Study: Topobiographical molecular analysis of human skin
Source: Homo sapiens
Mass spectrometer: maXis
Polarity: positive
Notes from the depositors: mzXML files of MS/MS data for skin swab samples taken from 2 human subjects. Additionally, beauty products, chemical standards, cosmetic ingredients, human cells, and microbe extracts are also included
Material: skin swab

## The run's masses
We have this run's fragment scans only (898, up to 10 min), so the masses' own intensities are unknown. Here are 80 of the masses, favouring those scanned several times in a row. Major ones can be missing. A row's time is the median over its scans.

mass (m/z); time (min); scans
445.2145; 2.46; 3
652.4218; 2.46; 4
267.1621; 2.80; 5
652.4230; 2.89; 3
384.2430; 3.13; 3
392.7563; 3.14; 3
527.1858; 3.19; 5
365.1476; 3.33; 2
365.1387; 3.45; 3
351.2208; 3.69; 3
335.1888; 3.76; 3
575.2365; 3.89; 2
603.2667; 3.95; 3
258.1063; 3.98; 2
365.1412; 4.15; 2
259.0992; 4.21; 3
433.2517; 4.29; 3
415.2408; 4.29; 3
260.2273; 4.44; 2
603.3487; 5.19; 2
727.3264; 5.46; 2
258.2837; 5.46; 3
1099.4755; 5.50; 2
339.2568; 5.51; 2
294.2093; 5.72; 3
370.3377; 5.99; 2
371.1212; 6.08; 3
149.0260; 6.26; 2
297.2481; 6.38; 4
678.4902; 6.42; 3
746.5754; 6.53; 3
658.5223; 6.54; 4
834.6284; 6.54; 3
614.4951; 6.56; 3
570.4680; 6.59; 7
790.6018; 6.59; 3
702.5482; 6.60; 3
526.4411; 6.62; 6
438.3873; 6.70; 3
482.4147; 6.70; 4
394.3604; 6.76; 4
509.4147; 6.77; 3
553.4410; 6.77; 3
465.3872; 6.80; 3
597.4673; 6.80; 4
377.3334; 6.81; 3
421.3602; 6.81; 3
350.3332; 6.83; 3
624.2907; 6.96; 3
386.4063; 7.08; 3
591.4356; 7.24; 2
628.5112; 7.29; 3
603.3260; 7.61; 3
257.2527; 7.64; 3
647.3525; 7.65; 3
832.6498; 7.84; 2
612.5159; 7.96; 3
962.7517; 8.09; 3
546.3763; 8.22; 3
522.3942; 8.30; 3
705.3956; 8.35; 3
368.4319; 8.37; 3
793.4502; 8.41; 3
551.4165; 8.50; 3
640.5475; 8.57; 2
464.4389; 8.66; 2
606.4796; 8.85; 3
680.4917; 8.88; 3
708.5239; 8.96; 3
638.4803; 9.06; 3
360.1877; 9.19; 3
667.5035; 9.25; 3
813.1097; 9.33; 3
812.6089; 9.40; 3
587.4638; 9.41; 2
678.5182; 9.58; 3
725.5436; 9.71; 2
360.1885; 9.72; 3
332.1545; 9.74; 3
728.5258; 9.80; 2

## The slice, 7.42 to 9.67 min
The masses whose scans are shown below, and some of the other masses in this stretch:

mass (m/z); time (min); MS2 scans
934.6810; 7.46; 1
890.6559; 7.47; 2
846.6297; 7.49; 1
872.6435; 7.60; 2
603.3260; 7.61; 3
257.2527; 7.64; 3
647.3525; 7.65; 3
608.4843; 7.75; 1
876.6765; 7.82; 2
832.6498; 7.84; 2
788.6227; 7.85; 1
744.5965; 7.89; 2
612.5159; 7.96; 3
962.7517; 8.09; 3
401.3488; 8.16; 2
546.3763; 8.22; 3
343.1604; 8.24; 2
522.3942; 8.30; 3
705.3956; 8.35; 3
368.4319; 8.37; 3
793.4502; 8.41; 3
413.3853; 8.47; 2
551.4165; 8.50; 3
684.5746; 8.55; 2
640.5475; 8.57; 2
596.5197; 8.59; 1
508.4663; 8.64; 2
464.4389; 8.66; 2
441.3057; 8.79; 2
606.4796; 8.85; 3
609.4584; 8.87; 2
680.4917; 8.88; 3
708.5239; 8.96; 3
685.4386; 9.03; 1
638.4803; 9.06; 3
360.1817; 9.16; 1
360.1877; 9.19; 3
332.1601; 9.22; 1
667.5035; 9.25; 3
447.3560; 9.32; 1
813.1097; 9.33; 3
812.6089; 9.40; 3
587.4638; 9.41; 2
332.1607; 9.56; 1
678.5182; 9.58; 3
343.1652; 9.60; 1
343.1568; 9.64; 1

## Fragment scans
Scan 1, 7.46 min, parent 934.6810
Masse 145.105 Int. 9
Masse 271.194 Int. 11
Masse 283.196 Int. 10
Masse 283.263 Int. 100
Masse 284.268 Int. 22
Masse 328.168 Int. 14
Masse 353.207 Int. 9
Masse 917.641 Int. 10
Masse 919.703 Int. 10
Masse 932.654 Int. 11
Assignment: Best ion formula, uncertain: C50H97NO12P+. This scan alone may not settle the call.
Peak assignments: 283.263 = C18H35O2+; 917.641 = C50H94O12P+ (loss of NH3)
Structure candidates for C50H93O12P [M+NH4]+, most likely first: 0.09 CCCCCCCC=CCCCCCCCCCCC=CCCCCC(=O)OC(COC(=O)CCCCC=CCCCCCCCCC)COP(=O)(O)OC(CO)C(O)C(O)CO; 0.04 CCCCCCCC=CCCCCCCCCCCC=CCCCCC(=O)OCC(COP(=O)(O)OC(CO)C(O)C(O)CO)OC(=O)CCCCC=CCCCCCCCCC; 0.87 not listed

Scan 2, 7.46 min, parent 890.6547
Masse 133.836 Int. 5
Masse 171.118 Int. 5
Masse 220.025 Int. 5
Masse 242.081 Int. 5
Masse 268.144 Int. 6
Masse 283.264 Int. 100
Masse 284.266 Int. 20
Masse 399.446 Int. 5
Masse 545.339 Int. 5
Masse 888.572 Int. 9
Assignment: Best ion formula, uncertain: C48H93NO11P+. This scan alone may not settle the call.
Peak assignments: 220.025 = C10H6NO5+; 242.081 = C14H12NO3+; 283.264 = C18H35O2+; 545.339 = C25H54O10P+

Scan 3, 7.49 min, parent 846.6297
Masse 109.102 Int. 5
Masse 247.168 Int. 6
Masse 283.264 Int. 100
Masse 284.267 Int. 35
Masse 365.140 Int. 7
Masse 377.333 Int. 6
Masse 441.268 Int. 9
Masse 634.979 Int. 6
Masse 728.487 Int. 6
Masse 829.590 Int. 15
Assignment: Best ion formula, uncertain: C46H89NO10P+. This scan alone may not settle the call.
Peak assignments: 109.102 = C8H13+; 247.168 = C16H23O2+; 283.264 = C18H35O2+; 829.590 = C46H86O10P+ (loss of NH3)

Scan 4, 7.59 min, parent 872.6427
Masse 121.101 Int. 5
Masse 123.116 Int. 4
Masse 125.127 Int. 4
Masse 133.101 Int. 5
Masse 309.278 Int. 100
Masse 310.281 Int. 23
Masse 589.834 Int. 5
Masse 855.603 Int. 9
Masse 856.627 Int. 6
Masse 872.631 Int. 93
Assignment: Best ion formula, uncertain: C48H91NO10P+.
Peak assignments: 121.101 = C9H13+; 123.116 = C9H15+; 133.101 = C10H13+; 309.278 = C20H37O2+; 855.603 = C48H88O10P+ (loss of NH3); 872.631 = C48H91NO10P+ (precursor)

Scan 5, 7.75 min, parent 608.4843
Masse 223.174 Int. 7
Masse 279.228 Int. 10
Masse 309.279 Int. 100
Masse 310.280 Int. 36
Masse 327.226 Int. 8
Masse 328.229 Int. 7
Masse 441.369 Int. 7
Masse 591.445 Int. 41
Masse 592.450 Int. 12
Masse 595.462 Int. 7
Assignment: Best ion formula, uncertain: C34H67NNaO6+. Another ion of the same compound would help confirm this.
Peak assignments: 309.279 = C20H37O2+

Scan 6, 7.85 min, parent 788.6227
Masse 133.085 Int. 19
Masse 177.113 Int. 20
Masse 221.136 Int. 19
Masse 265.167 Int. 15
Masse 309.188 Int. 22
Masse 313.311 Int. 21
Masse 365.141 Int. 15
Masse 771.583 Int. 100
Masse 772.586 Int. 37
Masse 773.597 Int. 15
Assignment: A weak lead: PC 36:1, C44H86NO8P, [M+H]+. This scan alone may not settle the call.
Peak assignments: 313.311 = C20H41O2+; 771.583 = C44H84O8P+ (loss of NH3)

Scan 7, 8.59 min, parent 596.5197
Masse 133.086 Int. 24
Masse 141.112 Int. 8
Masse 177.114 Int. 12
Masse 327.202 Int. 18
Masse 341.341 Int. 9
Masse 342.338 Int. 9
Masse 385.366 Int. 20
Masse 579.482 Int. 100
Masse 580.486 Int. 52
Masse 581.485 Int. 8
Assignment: Best ion formula, uncertain: C36H70NO5+.

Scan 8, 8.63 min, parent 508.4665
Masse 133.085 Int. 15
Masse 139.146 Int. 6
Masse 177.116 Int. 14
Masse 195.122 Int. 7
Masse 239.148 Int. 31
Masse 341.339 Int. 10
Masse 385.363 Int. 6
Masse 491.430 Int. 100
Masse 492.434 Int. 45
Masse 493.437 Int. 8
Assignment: Best ion formula, uncertain: C32H62NO3+. This scan alone may not settle the call.

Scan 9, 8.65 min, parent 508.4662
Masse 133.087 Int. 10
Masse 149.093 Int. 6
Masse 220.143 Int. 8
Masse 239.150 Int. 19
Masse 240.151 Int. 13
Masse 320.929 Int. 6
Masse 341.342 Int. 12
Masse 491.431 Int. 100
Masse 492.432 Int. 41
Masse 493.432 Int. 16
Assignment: Best ion formula, uncertain: C32H62NO3+. This scan alone may not settle the call.

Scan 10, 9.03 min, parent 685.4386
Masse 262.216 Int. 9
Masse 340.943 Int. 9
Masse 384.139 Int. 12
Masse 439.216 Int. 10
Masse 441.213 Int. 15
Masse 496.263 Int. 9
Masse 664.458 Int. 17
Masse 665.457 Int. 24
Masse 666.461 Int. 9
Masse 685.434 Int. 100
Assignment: Best ion formula, uncertain: C42H63NaO4P+. Another ion of the same compound would help confirm this.

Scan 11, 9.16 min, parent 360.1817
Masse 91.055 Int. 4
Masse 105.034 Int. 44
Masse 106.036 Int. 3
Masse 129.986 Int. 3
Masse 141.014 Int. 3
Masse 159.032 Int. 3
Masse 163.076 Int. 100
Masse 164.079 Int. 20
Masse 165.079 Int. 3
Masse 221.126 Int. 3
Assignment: [M+NH4]+ of C20H22O5; probably Di(propylene glycol) dibenzoate, CC(COCC(C)OC(=O)c1ccccc1)OC(=O)c1ccccc1 or a near isomer. Likely class: Benzene and substituted derivatives.
Peak assignments: 105.034 = C7H5O+; 163.076 = C10H11O2+ (loss of C10H15NO3)
Structure candidates for C20H22O5 [M+NH4]+, most likely first: 0.34 Di(propylene glycol) dibenzoate, CC(COCC(C)OC(=O)c1ccccc1)OC(=O)c1ccccc1; 0.14 2-(2-benzoyloxypropoxy)propyl benzoate, CC(COC(=O)c1ccccc1)OCC(C)OC(=O)c1ccccc1; 0.06 2-(1-benzoyloxypropan-2-yloxy)propyl benzoate, CC(COC(=O)c1ccccc1)OC(C)COC(=O)c1ccccc1; 0.04 3-(3-benzoyloxypropoxy)propyl benzoate, O=C(OCCCOCCCOC(=O)c1ccccc1)c1ccccc1; 0.42 not listed

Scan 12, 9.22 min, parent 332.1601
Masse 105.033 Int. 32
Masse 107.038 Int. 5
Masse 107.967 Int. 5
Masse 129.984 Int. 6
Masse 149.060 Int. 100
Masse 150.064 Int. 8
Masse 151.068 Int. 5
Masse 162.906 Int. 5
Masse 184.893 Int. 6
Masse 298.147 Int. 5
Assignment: C16H27ClNO4+; most likely C16H23ClO4 as [M+NH4]+. No structure assigned. This scan alone may not settle the call.
Peak assignments: 105.033 = C7H5O+; 149.060 = C9H9O2+
Structure candidates for C16H23ClO4 [M+NH4]+, most likely first: 0.15 O=C(OCCOCCOCCCCCCl)c1ccccc1 (in silico); 0.85 not listed

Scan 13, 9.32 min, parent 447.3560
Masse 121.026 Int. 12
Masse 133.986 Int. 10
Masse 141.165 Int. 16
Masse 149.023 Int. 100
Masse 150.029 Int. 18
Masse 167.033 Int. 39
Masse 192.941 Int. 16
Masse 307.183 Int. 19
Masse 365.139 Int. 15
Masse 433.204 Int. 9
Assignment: Best ion formula, uncertain: C27H47N2O3+. Much of the strong signal is not assigned to this ion.

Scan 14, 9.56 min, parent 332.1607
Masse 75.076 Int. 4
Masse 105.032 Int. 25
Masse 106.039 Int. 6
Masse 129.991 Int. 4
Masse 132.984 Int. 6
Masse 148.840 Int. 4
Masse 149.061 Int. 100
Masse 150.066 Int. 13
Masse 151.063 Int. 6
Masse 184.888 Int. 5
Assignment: C16H27ClNO4+; most likely C16H23ClO4 as [M+NH4]+. No structure assigned. This scan alone may not settle the call.
Peak assignments: 105.032 = C7H5O+; 149.061 = C9H9O2+
Structure candidates for C16H23ClO4 [M+NH4]+, most likely first: 0.15 O=C(OCCOCCOCCCCCCl)c1ccccc1 (in silico); 0.85 not listed

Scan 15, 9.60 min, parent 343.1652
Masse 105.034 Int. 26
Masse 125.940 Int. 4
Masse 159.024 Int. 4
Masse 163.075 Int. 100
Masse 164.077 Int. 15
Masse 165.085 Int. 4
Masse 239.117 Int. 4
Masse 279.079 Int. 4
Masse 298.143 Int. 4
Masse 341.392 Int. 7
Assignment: Best ion formula, uncertain: C19H23N2O4+. This scan alone may not settle the call.
Peak assignments: 105.034 = C7H5O+; 163.075 = C10H11O2+ (loss of C9H12N2O2); 239.117 = C15H15N2O+ (loss of C4H8O3); 298.143 = C18H20NO3+ (loss of CH3NO)

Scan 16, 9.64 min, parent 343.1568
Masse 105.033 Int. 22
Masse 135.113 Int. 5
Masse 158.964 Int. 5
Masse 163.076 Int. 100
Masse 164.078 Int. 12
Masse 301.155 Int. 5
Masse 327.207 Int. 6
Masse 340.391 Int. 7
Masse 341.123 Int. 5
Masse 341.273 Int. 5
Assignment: Tentatively Di(propylene glycol) dibenzoate, CC(COCC(C)OC(=O)c1ccccc1)OC(=O)c1ccccc1 or a related isomer (C20H22O5, [M+H]+). This scan alone may not settle the call.
Peak assignments: 105.033 = C7H5O+; 163.076 = C10H11O2+ (loss of C10H12O3)
Structure candidates for C20H22O5 [M+H]+, most likely first: 0.42 Di(propylene glycol) dibenzoate, CC(COCC(C)OC(=O)c1ccccc1)OC(=O)c1ccccc1; 0.10 2-(2-benzoyloxypropoxy)propyl benzoate, CC(COC(=O)c1ccccc1)OCC(C)OC(=O)c1ccccc1; 0.09 3-(3-benzoyloxypropoxy)propyl benzoate, O=C(OCCCOCCCOC(=O)c1ccccc1)c1ccccc1; 0.39 not listed

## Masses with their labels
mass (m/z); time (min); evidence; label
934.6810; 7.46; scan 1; tentatively C50H97NO12P+, in a PEG-type series, so probably a contaminant
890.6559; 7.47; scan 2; tentatively C48H93NO11P+, in a PEG-type series, so probably a contaminant
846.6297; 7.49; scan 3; tentatively C46H89NO10P+, in a PEG-type series, so probably a contaminant
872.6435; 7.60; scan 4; tentatively C48H91NO10P+
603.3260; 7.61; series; probably a PEG-type polymer or detergent, in a series with steps of C2H4O
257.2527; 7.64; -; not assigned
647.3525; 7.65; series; probably a PEG-type polymer or detergent, in a series with steps of C2H4O
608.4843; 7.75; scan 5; tentatively C34H67NNaO6+
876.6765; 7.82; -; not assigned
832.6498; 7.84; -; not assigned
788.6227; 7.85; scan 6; tentatively PC 36:1, C44H86NO8P [M+H]+
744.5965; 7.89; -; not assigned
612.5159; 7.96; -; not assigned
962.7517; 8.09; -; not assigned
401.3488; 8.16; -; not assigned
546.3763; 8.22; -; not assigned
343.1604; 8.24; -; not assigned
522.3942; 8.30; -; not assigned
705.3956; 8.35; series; probably a PEG-type polymer or detergent, in a series with steps of C2H4O
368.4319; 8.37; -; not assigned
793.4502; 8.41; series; probably a PEG-type polymer or detergent, in a series with steps of C2H4O
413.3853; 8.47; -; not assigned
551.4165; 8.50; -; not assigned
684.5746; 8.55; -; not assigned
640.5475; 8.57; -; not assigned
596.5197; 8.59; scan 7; tentatively C36H70NO5+
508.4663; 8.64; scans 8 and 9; tentatively C32H62NO3+
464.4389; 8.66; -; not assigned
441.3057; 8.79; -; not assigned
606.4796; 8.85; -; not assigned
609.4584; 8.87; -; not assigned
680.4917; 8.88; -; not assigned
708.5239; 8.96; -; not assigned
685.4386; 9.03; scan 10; tentatively C42H63NaO4P+
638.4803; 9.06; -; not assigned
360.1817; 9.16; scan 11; likely Di(propylene glycol) dibenzoate or an isomer, C20H22O5 [M+NH4]+, usually a lab contaminant
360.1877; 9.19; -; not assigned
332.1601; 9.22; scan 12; probably C16H23ClO4 [M+NH4]+
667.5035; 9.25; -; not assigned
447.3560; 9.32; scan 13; tentatively C27H47N2O3+ (the spectrum may be mixed)
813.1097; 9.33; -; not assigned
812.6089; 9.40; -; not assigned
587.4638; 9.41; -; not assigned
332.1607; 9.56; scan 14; probably C16H23ClO4 [M+NH4]+
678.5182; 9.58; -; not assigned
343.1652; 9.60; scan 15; tentatively C19H23N2O4+
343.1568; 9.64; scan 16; tentatively Di(propylene glycol) dibenzoate or an isomer, C20H22O5 [M+H]+, usually a lab contaminant